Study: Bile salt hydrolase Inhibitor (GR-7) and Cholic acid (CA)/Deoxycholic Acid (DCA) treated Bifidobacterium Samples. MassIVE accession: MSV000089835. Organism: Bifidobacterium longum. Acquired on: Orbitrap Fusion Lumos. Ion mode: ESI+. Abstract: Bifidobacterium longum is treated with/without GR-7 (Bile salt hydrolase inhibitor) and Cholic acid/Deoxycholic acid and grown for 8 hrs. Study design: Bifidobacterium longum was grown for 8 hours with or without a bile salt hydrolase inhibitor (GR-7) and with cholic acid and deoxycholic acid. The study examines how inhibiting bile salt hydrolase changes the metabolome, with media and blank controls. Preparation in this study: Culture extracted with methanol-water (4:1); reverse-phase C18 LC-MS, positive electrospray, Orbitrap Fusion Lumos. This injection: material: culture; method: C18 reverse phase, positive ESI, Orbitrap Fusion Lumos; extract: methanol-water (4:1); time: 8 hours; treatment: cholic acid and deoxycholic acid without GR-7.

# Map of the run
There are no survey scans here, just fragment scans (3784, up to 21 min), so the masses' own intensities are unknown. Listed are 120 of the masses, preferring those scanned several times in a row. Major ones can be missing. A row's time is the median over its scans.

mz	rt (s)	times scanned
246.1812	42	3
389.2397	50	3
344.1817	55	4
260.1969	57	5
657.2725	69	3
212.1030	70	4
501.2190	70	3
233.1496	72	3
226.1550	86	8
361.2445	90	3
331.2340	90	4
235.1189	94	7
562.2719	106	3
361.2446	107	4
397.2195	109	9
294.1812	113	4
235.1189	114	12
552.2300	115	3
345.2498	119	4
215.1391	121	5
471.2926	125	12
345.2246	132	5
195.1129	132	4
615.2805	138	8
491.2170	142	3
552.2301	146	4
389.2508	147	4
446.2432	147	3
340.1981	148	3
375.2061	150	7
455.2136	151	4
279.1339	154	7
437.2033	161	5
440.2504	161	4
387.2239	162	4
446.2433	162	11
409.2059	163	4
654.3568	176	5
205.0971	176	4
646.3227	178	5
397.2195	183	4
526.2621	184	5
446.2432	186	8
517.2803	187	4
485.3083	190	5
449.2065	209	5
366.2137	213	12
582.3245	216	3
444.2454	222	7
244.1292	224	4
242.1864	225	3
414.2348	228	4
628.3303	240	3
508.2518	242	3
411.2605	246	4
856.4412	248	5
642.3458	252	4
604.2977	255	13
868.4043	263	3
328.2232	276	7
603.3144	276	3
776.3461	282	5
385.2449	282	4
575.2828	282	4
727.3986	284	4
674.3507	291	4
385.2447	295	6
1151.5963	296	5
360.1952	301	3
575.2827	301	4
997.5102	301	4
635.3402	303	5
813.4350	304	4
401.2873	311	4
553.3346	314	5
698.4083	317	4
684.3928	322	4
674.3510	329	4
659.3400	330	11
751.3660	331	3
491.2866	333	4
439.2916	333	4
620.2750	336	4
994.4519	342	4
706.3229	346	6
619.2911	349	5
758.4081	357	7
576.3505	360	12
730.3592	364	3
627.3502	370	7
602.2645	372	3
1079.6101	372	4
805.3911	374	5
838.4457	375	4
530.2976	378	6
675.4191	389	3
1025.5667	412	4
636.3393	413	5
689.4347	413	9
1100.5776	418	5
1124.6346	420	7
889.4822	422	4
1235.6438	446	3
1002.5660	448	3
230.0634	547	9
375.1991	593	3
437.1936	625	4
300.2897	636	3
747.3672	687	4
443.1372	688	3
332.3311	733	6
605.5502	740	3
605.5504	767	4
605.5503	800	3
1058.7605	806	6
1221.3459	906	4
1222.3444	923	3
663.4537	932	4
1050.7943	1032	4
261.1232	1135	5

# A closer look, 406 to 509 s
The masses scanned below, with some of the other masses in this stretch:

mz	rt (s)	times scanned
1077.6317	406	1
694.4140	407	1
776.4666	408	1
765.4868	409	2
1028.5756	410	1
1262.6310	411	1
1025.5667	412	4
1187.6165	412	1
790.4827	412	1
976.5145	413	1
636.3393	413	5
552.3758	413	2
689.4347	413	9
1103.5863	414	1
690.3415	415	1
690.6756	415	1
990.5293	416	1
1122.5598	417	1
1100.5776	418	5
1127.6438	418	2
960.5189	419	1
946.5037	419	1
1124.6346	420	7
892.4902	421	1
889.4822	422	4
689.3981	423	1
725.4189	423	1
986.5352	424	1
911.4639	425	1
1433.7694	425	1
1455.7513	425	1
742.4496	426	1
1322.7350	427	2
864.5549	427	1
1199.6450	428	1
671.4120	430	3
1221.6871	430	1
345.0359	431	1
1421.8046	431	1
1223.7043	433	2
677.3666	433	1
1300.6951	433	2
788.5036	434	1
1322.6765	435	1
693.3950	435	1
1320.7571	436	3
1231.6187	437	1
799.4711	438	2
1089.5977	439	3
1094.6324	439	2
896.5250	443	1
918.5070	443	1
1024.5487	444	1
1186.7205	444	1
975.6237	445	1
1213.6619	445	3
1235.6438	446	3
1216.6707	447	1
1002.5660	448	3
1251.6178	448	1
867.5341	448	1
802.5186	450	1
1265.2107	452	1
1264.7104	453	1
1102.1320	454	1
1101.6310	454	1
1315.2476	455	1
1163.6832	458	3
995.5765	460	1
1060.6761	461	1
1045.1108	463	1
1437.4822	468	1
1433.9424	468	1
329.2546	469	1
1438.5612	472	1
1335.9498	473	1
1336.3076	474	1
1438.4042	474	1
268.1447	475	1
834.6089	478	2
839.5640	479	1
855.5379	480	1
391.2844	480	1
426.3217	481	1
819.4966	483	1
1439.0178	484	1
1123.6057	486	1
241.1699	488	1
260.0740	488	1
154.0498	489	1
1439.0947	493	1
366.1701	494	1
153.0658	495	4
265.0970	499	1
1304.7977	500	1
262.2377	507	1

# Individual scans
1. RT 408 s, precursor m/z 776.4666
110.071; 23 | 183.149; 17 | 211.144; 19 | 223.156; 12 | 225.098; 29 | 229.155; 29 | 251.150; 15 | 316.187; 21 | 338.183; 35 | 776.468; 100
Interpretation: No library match. No confident formula. Small ions: 110.071 C5H8N3+. Commonly read as 110.071 (histidine immonium), though other structures fit.

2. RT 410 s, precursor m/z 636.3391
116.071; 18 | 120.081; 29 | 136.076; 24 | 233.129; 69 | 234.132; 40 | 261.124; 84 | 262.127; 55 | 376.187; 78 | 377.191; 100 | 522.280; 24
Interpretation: Likely formula C34H45N5O7 ([M+H]+, ion C34H46N5O7+).
Assigned peaks:
377.191 C14H27N5O7+•
261.124 C14H17N2O3+
233.129 C13H17N2O2+
136.076 C8H10NO+
120.081 C8H10N+
116.071 C5H10NO2+

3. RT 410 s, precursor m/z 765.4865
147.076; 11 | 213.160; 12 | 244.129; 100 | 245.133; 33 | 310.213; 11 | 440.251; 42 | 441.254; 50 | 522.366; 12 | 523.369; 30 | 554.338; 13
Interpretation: Likely formula C37H64N8O9 ([M+H]+, ion C37H65N8O9+).
Assigned peaks:
310.213 C16H28N3O3+
213.160 C11H21N2O2+
147.076 C5H11N2O3+

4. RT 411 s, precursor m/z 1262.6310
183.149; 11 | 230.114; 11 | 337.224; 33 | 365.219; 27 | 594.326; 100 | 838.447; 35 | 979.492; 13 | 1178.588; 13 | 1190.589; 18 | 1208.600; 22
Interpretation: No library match. No confident formula. Neutral losses: 3 H2O to 1208.600.

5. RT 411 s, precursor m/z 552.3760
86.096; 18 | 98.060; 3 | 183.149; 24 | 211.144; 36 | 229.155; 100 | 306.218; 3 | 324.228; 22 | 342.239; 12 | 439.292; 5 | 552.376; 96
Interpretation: Likely formula C28H49N5O6 ([M+H]+, ion C28H50N5O6+).
Ranked candidates for C28H49N5O6 [M+H]+:
0.33 CC(C)CC(N)C(=O)N1CCCC1C(=O)NC(CC(C)C)C(=O)N1CCCC1C(=O)NC(CC(C)C)C(=O)O
0.10 CCC(C)C(N)C(=O)N1CCCC1C(=O)NC(C(=O)N1CCCC1C(=O)NC(C(=O)O)C(C)CC)C(C)CC (in silico)
0.57 other
Assigned peaks:
552.376 precursor
439.292 C22H39N4O5+ (C6H11NO lost)
342.239 C17H32N3O4+
324.228 C17H30N3O3+
229.155 C11H21N2O3+
211.144 C11H19N2O2+
183.149 C10H19N2O+
86.096 C5H12N+

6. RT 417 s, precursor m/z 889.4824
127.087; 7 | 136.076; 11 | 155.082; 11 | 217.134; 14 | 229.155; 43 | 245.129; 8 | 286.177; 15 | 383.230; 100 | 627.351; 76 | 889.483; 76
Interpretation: Tentatively CCC(C)C(NC(=O)C1CCCN1C(=O)CNC(=O)C1CCCN1C(=O)C(Cc1ccccc1)NC(=O)C1CCCN1C(=O)C(Cc1ccc(O)cc1)NC(=O)C(N)C(C)C)C(=O)O or a related isomer (C46H64N8O10, [M+H]+).
Ranked candidates for C46H64N8O10 [M+H]+:
0.38 CCC(C)C(NC(=O)C1CCCN1C(=O)CNC(=O)C1CCCN1C(=O)C(Cc1ccccc1)NC(=O)C1CCCN1C(=O)C(Cc1ccc(O)cc1)NC(=O)C(N)C(C)C)C(=O)O
0.62 other
Assigned peaks:
889.483 precursor
383.230 C19H27N8O+
245.129 C14H17N2O2+
229.155 C11H21N2O3+
217.134 C13H17N2O+
155.082 C7H11N2O2+
136.076 C8H10NO+
127.087 C6H11N2O+

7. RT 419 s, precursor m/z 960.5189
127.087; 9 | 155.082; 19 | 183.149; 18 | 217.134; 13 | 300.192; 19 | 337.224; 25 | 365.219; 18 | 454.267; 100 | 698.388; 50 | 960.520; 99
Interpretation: Likely formula C49H69N9O11 ([M+H]+, ion C49H70N9O11+).
Assigned peaks:
960.520 precursor
365.219 C19H25N8+
337.224 C17H29N4O3+
217.134 C13H17N2O+
183.149 C10H19N2O+
155.082 C7H11N2O2+
127.087 C6H11N2O+

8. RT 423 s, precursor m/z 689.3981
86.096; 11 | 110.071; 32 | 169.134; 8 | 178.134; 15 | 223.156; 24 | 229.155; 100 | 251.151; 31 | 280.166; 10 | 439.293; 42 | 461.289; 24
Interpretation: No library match. No confident formula. Small ions: 169.134 C9H17N2O+, 110.071 C5H8N3+, 86.096 C5H12N+. Commonly read as 110.071 (histidine immonium), though other structures fit.

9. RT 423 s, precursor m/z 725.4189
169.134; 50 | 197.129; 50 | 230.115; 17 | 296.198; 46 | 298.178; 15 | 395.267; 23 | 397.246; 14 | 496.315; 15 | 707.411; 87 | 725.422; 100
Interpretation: Likely formula C33H56N8O10 ([M+H]+, ion C33H57N8O10+).
Assigned peaks:
725.422 precursor
397.246 C20H29N8O+
298.178 C15H20N7+
230.115 C10H12N7+
169.134 C9H17N2O+

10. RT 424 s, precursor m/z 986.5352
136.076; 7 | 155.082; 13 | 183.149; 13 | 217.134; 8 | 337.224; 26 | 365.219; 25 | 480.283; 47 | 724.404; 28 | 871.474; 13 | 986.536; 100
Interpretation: Tentatively CCC(C)C(NC(=O)C1CCCN1C(=O)CNC(=O)C1CCCN1C(=O)C(Cc1ccccc1)NC(=O)C1CCCN1C(=O)C(Cc1ccc(O)cc1)NC(=O)C(N)C(C)C)C(=O)N1CCCC1C(=O)O or a related isomer (C51H71N9O11, [M+H]+).
Assigned peaks:
986.536 precursor
480.283 C24H34N9O2+
365.219 C19H25N8+
337.224 C17H29N4O3+
217.134 C13H17N2O+
183.149 C10H19N2O+
155.082 C7H11N2O2+
136.076 C8H10NO+

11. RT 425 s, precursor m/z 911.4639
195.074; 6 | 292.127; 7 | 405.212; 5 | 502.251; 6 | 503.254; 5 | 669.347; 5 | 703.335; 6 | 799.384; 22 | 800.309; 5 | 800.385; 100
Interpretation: Elutes with scan 6, and together they fit one molecule, C46H64N8O10, as [M+H]+ there and [M+Na]+ here. Tentatively CCC(C)C(NC(=O)C1CCCN1C(=O)CNC(=O)C1CCCN1C(=O)C(Cc1ccccc1)NC(=O)C1CCCN1C(=O)C(Cc1ccc(O)cc1)NC(=O)C(N)C(C)C)C(=O)O or a related isomer (C46H64N8O10, [M+Na]+). This ion alone may not settle the call.

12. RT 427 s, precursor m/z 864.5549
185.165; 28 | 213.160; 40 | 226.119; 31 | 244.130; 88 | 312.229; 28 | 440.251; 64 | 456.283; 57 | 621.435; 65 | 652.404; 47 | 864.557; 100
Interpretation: Likely formula C42H73N9O10 ([M+H]+, ion C42H74N9O10+).
Assigned peaks:
864.557 precursor
456.283 C22H34N9O2+
440.251 C21H30N9O2+
312.229 C16H30N3O3+
226.119 C10H16N3O3+
213.160 C11H21N2O2+
185.165 C10H21N2O+

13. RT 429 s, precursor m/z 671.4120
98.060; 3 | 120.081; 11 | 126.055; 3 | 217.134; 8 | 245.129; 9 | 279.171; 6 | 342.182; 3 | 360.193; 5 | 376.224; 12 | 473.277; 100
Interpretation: Likely formula C35H54N6O7 ([M+H]+, ion C35H55N6O7+).
Ranked candidates for C35H54N6O7 [M+H]+:
0.47 CC(C)CC(NC(=O)C(Cc1ccccc1)NC(=O)C1CCCN1C(=O)C1CCCN1C(=O)C(NC(=O)C(N)C(C)C)C(C)C)C(=O)O
0.03 CCC(C)C(NC(=O)C(Cc1ccccc1)NC(=O)C1CCCN1C(=O)C1CCCN1C(=O)C(NC(=O)C(N)C(C)C)C(C)C)C(=O)O (in silico)
0.50 other
Assigned peaks:
473.277 C27H39NO6+•
376.224 C22H32O5+•
279.171 C15H23N2O3+
245.129 C14H17N2O2+
217.134 C13H17N2O+
120.081 C8H10N+

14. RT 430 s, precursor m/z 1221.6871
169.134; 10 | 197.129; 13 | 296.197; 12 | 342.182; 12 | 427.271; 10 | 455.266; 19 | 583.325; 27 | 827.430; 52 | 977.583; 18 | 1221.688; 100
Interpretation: Best ion formula, uncertain: C60H93N12O15+.
Assigned peaks:
1221.688 precursor
342.182 C21H26O4+•
296.197 C15H26N3O3+
197.129 C10H17N2O2+
169.134 C9H17N2O+

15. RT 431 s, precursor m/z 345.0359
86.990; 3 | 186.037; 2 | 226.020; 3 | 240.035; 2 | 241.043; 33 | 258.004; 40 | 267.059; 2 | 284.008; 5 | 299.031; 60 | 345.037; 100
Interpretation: Likely formula C16H12N2O3S2 ([M+H]+, ion C16H13N2O3S2+).
Ranked candidates for C16H12N2O3S2 [M+H]+:
0.12 O=C(O)C1CSC(C2=NC3=CC(C=c4cc(O)ccc4=C3)S2)=N1
0.10 COc1ccc2c(ccc3nc(C4=NC(C(=O)O)CS4)sc32)c1 (in silico)
0.03 O=C(O)C1CSC(c2cc(O)c3c(c2)Sc2ccccc2N3)=N1 (in silico)
0.75 other
Assigned peaks:
345.037 precursor
299.031 C15H11N2OS2+ (CH2O2 lost)
258.004 C13H8NOS2+ (C3H5NO2 lost)
241.043 C13H9N2OS+ (C3H4O2S lost)
86.990 C3H3OS+

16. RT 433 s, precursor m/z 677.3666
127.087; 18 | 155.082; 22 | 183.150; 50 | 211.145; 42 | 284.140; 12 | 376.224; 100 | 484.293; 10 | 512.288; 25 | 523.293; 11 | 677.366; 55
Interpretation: Likely formula C36H48N6O7 ([M+H]+, ion C36H49N6O7+). Class: Polypeptides.
Assigned peaks:
677.366 precursor
376.224 C22H32O5+•
211.145 C11H19N2O2+
183.150 C10H19N2O+
155.082 C7H11N2O2+
127.087 C6H11N2O+

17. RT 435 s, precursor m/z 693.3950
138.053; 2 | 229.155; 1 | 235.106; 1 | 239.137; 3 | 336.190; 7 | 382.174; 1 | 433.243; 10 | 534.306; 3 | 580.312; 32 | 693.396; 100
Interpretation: Likely formula C35H54N6O7 ([M+Na]+, ion C35H54N6NaO7+).
Ranked candidates for C35H54N6O7 [M+Na]+:
0.45 CC(C)CC(NC(=O)C(Cc1ccccc1)NC(=O)C1CCCN1C(=O)C1CCCN1C(=O)C(NC(=O)C(N)C(C)C)C(C)C)C(=O)O
0.05 CCC(C)C(NC(=O)C(Cc1ccccc1)NC(=O)C1CCCN1C(=O)C1CCCN1C(=O)C(NC(=O)C(N)C(C)C)C(C)C)C(=O)O (in silico)
0.50 other
Assigned peaks:
693.396 precursor
580.312 C31H42N5O6+
433.243 C22H33N4O5+
235.106 C10H16N2NaO3+
138.053 C5H9NNaO2+

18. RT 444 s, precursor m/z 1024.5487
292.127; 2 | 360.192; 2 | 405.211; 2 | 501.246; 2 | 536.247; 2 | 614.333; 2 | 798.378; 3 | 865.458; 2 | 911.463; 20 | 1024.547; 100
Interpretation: Likely formula C52H75N9O11 ([M+Na]+, ion C52H75N9NaO11+). This ion alone may not settle the call.

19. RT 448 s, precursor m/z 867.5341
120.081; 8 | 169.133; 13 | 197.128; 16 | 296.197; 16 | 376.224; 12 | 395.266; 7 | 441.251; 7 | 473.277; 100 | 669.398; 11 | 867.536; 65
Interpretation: Best ion formula, uncertain: C45H71N8O9+.
Assigned peaks:
867.536 precursor
669.398 C39H57O9+ (C6H14N8 lost)
441.251 C25H29N8+
296.197 C15H26N3O3+
197.128 C10H17N2O2+
169.133 C9H17N2O+
120.081 C8H10N+

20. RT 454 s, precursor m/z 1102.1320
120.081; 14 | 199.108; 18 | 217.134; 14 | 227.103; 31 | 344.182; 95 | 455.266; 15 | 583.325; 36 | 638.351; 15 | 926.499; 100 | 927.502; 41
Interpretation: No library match. No confident formula. Small ions: 120.081 C8H10N+.

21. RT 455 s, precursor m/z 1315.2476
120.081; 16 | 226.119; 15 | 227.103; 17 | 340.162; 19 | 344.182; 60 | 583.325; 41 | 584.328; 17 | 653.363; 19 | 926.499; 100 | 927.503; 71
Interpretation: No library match. No confident formula. Small ions: 120.081 C8H10N+. Commonly read as 120.081 (phenylalanine immonium), though other structures fit.

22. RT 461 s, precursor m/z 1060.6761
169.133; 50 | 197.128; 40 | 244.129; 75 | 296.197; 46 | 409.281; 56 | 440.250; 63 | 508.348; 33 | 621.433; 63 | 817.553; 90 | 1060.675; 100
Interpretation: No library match. No confident formula. Small ions: 169.133 C9H17N2O+.

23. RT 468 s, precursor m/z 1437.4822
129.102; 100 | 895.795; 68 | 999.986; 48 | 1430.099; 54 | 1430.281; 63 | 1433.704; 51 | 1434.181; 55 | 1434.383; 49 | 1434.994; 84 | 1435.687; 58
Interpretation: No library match. No confident formula. Small ions: 129.102 C6H13N2O+.

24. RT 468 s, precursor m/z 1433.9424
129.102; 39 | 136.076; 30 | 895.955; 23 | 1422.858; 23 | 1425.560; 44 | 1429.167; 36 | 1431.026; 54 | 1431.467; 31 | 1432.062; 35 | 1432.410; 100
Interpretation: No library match. No confident formula. Small ions: 136.076 C8H10NO+, 129.102 C6H13N2O+. Commonly read as 136.076 (tyrosine immonium), though other structures fit.

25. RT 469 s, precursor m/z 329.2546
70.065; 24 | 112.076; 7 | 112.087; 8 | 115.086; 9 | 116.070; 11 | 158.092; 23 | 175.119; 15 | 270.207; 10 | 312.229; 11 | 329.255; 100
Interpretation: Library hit: C10:0 N-Acyl Arginine; C16H32N4O3; [M+H]+; C(CC)CCCCCCC(=O)NC(CCCN=C(N)N)C(=O)O. Stereochemistry is not determined.
Assigned peaks:
329.255 precursor
312.229 C16H30N3O3+ (NH3 lost)
270.207 C15H28NO3+ (CH5N3 lost)
175.119 C6H15N4O2+ (C10H18O lost)
158.092 C6H12N3O2+ (C10H21NO lost)
116.070 C5H10NO2+
115.086 C5H11N2O+
112.087 C5H10N3+
70.065 C4H8N+

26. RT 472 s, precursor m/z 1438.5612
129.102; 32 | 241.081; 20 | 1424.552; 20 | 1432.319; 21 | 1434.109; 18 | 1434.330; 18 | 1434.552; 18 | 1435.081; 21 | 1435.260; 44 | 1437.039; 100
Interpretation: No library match. No confident formula. Small ions: 129.102 C6H13N2O+.

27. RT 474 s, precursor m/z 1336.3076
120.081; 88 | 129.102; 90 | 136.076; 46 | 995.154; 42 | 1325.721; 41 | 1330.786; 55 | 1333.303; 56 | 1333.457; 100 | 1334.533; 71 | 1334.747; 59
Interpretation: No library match. No confident formula. Small ions: 136.076 C8H10NO+, 129.102 C6H13N2O+, 120.081 C8H10N+. Commonly read as 136.076 (tyrosine immonium), 120.081 (phenylalanine immonium), though other structures fit.

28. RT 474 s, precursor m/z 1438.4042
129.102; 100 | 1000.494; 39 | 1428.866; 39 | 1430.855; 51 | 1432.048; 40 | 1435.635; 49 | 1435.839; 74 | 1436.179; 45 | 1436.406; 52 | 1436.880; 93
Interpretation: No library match. No confident formula. Small ions: 129.102 C6H13N2O+.

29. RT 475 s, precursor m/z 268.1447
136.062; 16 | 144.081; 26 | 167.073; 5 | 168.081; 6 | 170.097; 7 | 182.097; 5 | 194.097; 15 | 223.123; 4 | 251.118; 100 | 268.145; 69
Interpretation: Likely formula C16H17N3O ([M+H]+, ion C16H18N3O+).
Ranked candidates for C16H17N3O [M+H]+:
0.15 NC(=O)C1=CN2CCc3c([nH]c4ccccc34)C2CC1 (in silico)
0.85 other
Assigned peaks:
268.145 precursor
251.118 C16H15N2O+ (NH3 lost)
194.097 C14H12N+ (C2H6N2O lost)
182.097 C13H12N+ (C3H6N2O lost)
170.097 C12H12N+ (C4H6N2O lost)
168.081 C12H10N+ (C4H8N2O lost)
144.081 C10H10N+ (C6H8N2O lost)
136.062 C7H8N2O+•

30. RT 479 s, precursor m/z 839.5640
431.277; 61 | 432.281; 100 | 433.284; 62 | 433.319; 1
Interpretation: Ion formula C48H80NaO10+; adduct and structure open.
Assigned peaks:
432.281 C33H36+•

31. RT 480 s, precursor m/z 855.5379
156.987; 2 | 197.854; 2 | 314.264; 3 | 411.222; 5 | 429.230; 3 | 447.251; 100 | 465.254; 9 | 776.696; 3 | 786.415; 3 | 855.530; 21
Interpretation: Ion formula C48H80KO10+; adduct and structure open. This ion alone may not settle the call.
Assigned peaks:
855.530 precursor
465.254 C31H38KO+
411.222 C18H35O10+

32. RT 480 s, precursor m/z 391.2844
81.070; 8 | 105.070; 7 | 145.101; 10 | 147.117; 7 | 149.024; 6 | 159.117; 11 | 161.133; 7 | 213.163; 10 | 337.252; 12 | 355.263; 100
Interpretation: Ion formula C24H39O4+; adduct and structure open.
Assigned peaks:
355.263 C24H35O2+ (2 H2O lost)
337.252 C24H33O+ (3 H2O lost)
213.163 C16H21+ (C8H18O4 lost)
161.133 C12H17+
159.117 C12H15+
149.024 C8H5O3+
147.117 C11H15+
145.101 C11H13+
105.070 C8H9+
81.070 C6H9+

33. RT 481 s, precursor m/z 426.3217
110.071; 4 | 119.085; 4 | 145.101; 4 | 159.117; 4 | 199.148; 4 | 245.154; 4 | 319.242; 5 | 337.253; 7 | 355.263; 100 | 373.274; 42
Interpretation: C24H40O5, seen as [M+NH4]+. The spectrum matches cholic acid, CC(CCC(=O)O)C1CCC2C3C(O)CC4CC(O)CCC4(C)C3CC(O)C12C (MSI level 2). Regioisomers cannot be ruled out by MS2.
Assigned peaks:
373.274 C24H37O3+ (2 H2O + NH3 lost)
355.263 C24H35O2+
337.253 C24H33O+
199.148 C15H19+
159.117 C12H15+
145.101 C11H13+
119.085 C9H11+

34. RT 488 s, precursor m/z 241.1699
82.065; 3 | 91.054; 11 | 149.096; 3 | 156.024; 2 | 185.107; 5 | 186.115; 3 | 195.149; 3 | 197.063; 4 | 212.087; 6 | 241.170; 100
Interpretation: Likely formula C16H20N2 ([M+H]+, ion C16H21N2+).
Ranked candidates for C16H20N2 [M+H]+:
0.36 Benzathine, c1ccc(CNCCNCc2ccccc2)cc1
0.64 other
Assigned peaks:
241.170 precursor
186.115 C12H14N2+•
185.107 C12H13N2+ (C4H8 lost)
91.054 C7H7+ (C9H14N2 lost)
82.065 C5H8N+ (C11H13N lost)

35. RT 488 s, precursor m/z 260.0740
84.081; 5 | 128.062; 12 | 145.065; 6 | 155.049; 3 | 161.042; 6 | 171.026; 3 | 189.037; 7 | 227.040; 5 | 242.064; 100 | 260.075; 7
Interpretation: Likely formula C14H13NO2S ([M+H]+, ion C14H14NO2S+).
Assigned peaks:
260.075 precursor
242.064 C14H12NOS+ (H2O lost)
189.037 C11H9OS+ (C3H5NO lost)
161.042 C10H9S+ (C4H5NO2 lost)
145.065 C10H9O+ (C4H5NOS lost)
128.062 C10H8+•

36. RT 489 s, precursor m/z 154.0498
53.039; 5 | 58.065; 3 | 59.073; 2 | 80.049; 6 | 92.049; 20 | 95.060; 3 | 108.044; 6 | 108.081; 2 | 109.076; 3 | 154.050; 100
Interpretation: Likely formula C7H7NO3 ([M+H]+, ion C7H8NO3+).
Assigned peaks:
154.050 precursor
108.044 C6H6NO+ (CH2O2 lost)
92.049 C6H6N+ (CH2O3 lost)
80.049 C5H6N+ (C2H2O3 lost)
53.039 C4H5+ (C3H3NO3 lost)

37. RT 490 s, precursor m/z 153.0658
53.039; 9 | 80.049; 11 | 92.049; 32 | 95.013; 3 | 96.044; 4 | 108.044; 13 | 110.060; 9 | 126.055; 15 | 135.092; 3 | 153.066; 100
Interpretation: [M+H]+ of C7H8N2O2, probably N1-Methyl-4-pyridone-3-carboxamide, Cn1ccc(=O)c(C(N)=O)c1.
Ranked candidates for C7H8N2O2 [M+H]+:
0.76 N1-Methyl-4-pyridone-3-carboxamide, Cn1ccc(=O)c(C(N)=O)c1
0.19 N1-Methyl-2-pyridone-5-carboxamide, Cn1cc(C(N)=O)ccc1=O
0.05 other
Assigned peaks:
153.066 precursor
126.055 C6H8NO2+ (HCN lost)
110.060 C6H8NO+ (HNCO lost)
108.044 C6H6NO+ (CH3NO lost)
96.044 C5H6NO+ (C2H3NO lost)
95.013 C5H3O2+ (C2H6N2 lost)
92.049 C6H6N+ (CH3NO2 lost)
80.049 C5H6N+ (C2H3NO2 lost)
53.039 C4H5+ (C3H4N2O2 lost)

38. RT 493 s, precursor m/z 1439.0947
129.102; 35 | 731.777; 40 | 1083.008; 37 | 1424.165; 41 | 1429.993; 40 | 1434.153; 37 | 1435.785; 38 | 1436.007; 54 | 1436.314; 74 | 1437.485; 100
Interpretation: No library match. No confident formula. Small ions: 129.102 C6H13N2O+.

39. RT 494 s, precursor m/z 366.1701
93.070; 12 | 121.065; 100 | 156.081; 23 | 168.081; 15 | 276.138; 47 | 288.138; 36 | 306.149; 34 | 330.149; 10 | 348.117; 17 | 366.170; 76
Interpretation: Ion formula C22H24NO4+; adduct and structure open.
Assigned peaks:
366.170 precursor
330.149 C22H20NO2+ (2 H2O lost)
306.149 C20H20NO2+ (C2H4O2 lost)
288.138 C20H18NO+ (C2H6O3 lost)
276.138 C19H18NO+ (C3H6O3 lost)
168.081 C12H10N+ (C10H14O4 lost)
156.081 C11H10N+
121.065 C8H9O+
93.070 C7H9+

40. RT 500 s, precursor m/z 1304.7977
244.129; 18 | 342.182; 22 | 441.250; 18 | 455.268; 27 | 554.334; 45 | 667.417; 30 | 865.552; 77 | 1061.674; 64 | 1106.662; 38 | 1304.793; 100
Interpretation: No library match. No confident formula.

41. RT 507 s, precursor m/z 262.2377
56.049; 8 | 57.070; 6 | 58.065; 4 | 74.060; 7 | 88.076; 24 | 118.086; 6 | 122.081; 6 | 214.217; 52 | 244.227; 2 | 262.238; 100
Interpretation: Ion formula C14H32NO3+; adduct and structure open.
Assigned peaks:
262.238 precursor
244.227 C14H30NO2+ (H2O lost)
214.217 C13H28NO+ (CH4O2 lost)
122.081 C4H12NO3+ (C10H20 lost)
118.086 C5H12NO2+ (C9H20O lost)
88.076 C4H10NO+ (C10H22O2 lost)
74.060 C3H8NO+ (C11H24O2 lost)
58.065 C3H8N+
57.070 C4H9+
56.049 C3H6N+

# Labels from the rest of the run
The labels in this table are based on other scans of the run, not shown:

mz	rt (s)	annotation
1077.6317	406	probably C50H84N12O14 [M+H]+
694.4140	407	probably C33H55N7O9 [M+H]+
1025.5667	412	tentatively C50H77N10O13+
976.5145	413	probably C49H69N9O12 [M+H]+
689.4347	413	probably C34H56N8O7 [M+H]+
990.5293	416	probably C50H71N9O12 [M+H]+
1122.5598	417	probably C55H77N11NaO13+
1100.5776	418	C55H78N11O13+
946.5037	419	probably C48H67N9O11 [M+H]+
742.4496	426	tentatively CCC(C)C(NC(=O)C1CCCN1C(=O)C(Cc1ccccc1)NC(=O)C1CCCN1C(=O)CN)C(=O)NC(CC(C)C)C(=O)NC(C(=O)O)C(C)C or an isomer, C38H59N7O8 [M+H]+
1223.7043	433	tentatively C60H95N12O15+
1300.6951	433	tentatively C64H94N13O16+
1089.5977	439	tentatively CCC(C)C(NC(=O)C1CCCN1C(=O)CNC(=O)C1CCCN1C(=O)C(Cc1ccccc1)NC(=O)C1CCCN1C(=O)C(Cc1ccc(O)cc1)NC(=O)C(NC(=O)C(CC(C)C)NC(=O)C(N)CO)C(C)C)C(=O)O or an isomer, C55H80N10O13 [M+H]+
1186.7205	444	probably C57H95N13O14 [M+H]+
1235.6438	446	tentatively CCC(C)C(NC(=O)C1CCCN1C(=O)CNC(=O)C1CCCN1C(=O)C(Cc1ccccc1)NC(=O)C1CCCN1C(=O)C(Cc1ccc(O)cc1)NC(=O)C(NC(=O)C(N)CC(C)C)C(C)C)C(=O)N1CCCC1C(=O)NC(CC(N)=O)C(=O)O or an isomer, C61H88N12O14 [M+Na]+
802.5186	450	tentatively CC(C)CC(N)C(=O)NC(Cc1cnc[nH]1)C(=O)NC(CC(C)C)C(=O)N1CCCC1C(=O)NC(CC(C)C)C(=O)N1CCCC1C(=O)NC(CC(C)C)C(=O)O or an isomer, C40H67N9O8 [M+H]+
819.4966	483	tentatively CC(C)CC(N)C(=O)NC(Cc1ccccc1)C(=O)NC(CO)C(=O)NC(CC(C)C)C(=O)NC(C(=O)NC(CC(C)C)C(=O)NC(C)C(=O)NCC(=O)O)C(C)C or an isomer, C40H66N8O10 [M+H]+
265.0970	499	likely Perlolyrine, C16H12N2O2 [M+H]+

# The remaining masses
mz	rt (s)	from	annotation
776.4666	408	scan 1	no label
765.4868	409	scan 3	probably C37H64N8O9 [M+H]+
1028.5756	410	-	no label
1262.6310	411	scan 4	no label
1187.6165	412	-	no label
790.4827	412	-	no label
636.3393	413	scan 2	probably C34H45N5O7 [M+H]+
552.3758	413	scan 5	probably C28H49N5O6 [M+H]+
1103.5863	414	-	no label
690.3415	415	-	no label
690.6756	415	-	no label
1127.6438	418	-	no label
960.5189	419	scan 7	probably C49H69N9O11 [M+H]+
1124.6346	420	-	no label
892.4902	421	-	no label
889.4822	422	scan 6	tentatively CCC(C)C(NC(=O)C1CCCN1C(=O)CNC(=O)C1CCCN1C(=O)C(Cc1ccccc1)NC(=O)C1CCCN1C(=O)C(Cc1ccc(O)cc1)NC(=O)C(N)C(C)C)C(=O)O or an isomer, C46H64N8O10 [M+H]+
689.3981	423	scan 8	no label
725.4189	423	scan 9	probably C33H56N8O10 [M+H]+
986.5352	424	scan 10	tentatively CCC(C)C(NC(=O)C1CCCN1C(=O)CNC(=O)C1CCCN1C(=O)C(Cc1ccccc1)NC(=O)C1CCCN1C(=O)C(Cc1ccc(O)cc1)NC(=O)C(N)C(C)C)C(=O)N1CCCC1C(=O)O or an isomer, C51H71N9O11 [M+H]+
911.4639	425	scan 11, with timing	probably [M+Na]+ of the molecule that gives 889.4822 (C46H64N8O10)
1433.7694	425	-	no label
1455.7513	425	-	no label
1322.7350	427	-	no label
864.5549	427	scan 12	probably C42H73N9O10 [M+H]+
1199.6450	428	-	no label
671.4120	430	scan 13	probably C35H54N6O7 [M+H]+
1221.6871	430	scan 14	tentatively C60H93N12O15+
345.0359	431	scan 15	probably C16H12N2O3S2 [M+H]+
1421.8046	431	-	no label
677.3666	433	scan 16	probably C36H48N6O7 [M+H]+
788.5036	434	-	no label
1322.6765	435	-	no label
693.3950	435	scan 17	probably C35H54N6O7 [M+Na]+
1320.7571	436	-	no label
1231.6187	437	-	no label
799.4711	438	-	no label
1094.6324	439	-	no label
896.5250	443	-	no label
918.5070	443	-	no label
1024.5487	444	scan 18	probably C52H75N9O11 [M+Na]+
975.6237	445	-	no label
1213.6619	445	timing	probably [M+H]+ of the molecule that gives 1235.6438 (C61H88N12O14)
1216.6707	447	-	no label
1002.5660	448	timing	probably [M+H]+ of the molecule that gives 1024.5487 (C52H75N9O11)
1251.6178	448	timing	probably [M+K]+ of the molecule that gives 1235.6438 (C61H88N12O14)
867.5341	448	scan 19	tentatively C45H71N8O9+
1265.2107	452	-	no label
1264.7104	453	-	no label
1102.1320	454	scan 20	no label
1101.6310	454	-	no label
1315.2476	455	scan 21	no label
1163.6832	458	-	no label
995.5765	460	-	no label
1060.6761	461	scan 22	no label
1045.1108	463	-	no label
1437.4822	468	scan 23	no label
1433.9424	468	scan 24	no label
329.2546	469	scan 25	putatively C10:0 N-Acyl Arginine, C16H32N4O3 [M+H]+
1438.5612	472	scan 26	no label
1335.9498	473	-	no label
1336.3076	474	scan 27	no label
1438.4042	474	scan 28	no label
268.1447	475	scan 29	probably C16H17N3O [M+H]+
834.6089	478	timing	probably [2M+NH4]+ of the molecule that gives 426.3217 (putatively cholic acid)
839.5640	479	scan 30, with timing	probably [2M+Na]+ of the molecule that gives 426.3217 (putatively cholic acid)
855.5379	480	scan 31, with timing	probably [2M+K]+ of the molecule that gives 426.3217 (putatively cholic acid)
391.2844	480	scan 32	C24H39O4+
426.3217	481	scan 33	putatively cholic acid, C24H40O5 [M+NH4]+
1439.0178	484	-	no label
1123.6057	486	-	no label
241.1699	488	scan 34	probably C16H20N2 [M+H]+
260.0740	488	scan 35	probably C14H13NO2S [M+H]+
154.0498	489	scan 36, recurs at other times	probably C7H7NO3 [M+H]+ (perhaps background, or a peak's tail)
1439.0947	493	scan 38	no label
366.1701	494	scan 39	C22H24NO4+
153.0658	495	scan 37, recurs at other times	likely N1-Methyl-4-pyridone-3-carboxamide, C7H8N2O2 [M+H]+ (perhaps background, or a peak's tail)
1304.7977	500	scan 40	no label
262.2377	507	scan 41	C14H32NO3+

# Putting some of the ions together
- At 422 s, 2 masses probably come from one molecule, tentatively CCC(C)C(NC(=O)C1CCCN1C(=O)CNC(=O)C1CCCN1C(=O)C(Cc1ccccc1)NC(=O)C1CCCN1C(=O)C(Cc1ccc(O)cc1)NC(=O)C(N)C(C)C)C(=O)O or an isomer (C46H64N8O10): 889.4822 [M+H]+ and 911.4639 [M+Na]+.
- At 444 s, 2 masses probably come from one molecule, C52H75N9O11: 1024.5487 [M+Na]+ and 1002.5660 [M+H]+.
- At 446 s, 3 masses probably come from one molecule, tentatively CCC(C)C(NC(=O)C1CCCN1C(=O)CNC(=O)C1CCCN1C(=O)C(Cc1ccccc1)NC(=O)C1CCCN1C(=O)C(Cc1ccc(O)cc1)NC(=O)C(NC(=O)C(N)CC(C)C)C(C)C)C(=O)N1CCCC1C(=O)NC(CC(N)=O)C(=O)O or an isomer (C61H88N12O14): 1235.6438 [M+Na]+, 1213.6619 [M+H]+ and 1251.6178 [M+K]+.
- At 481 s, 4 masses probably come from one molecule, putatively cholic acid (C24H40O5): 426.3217 [M+NH4]+, 839.5640 [2M+Na]+, 834.6089 [2M+NH4]+ and 855.5379 [2M+K]+.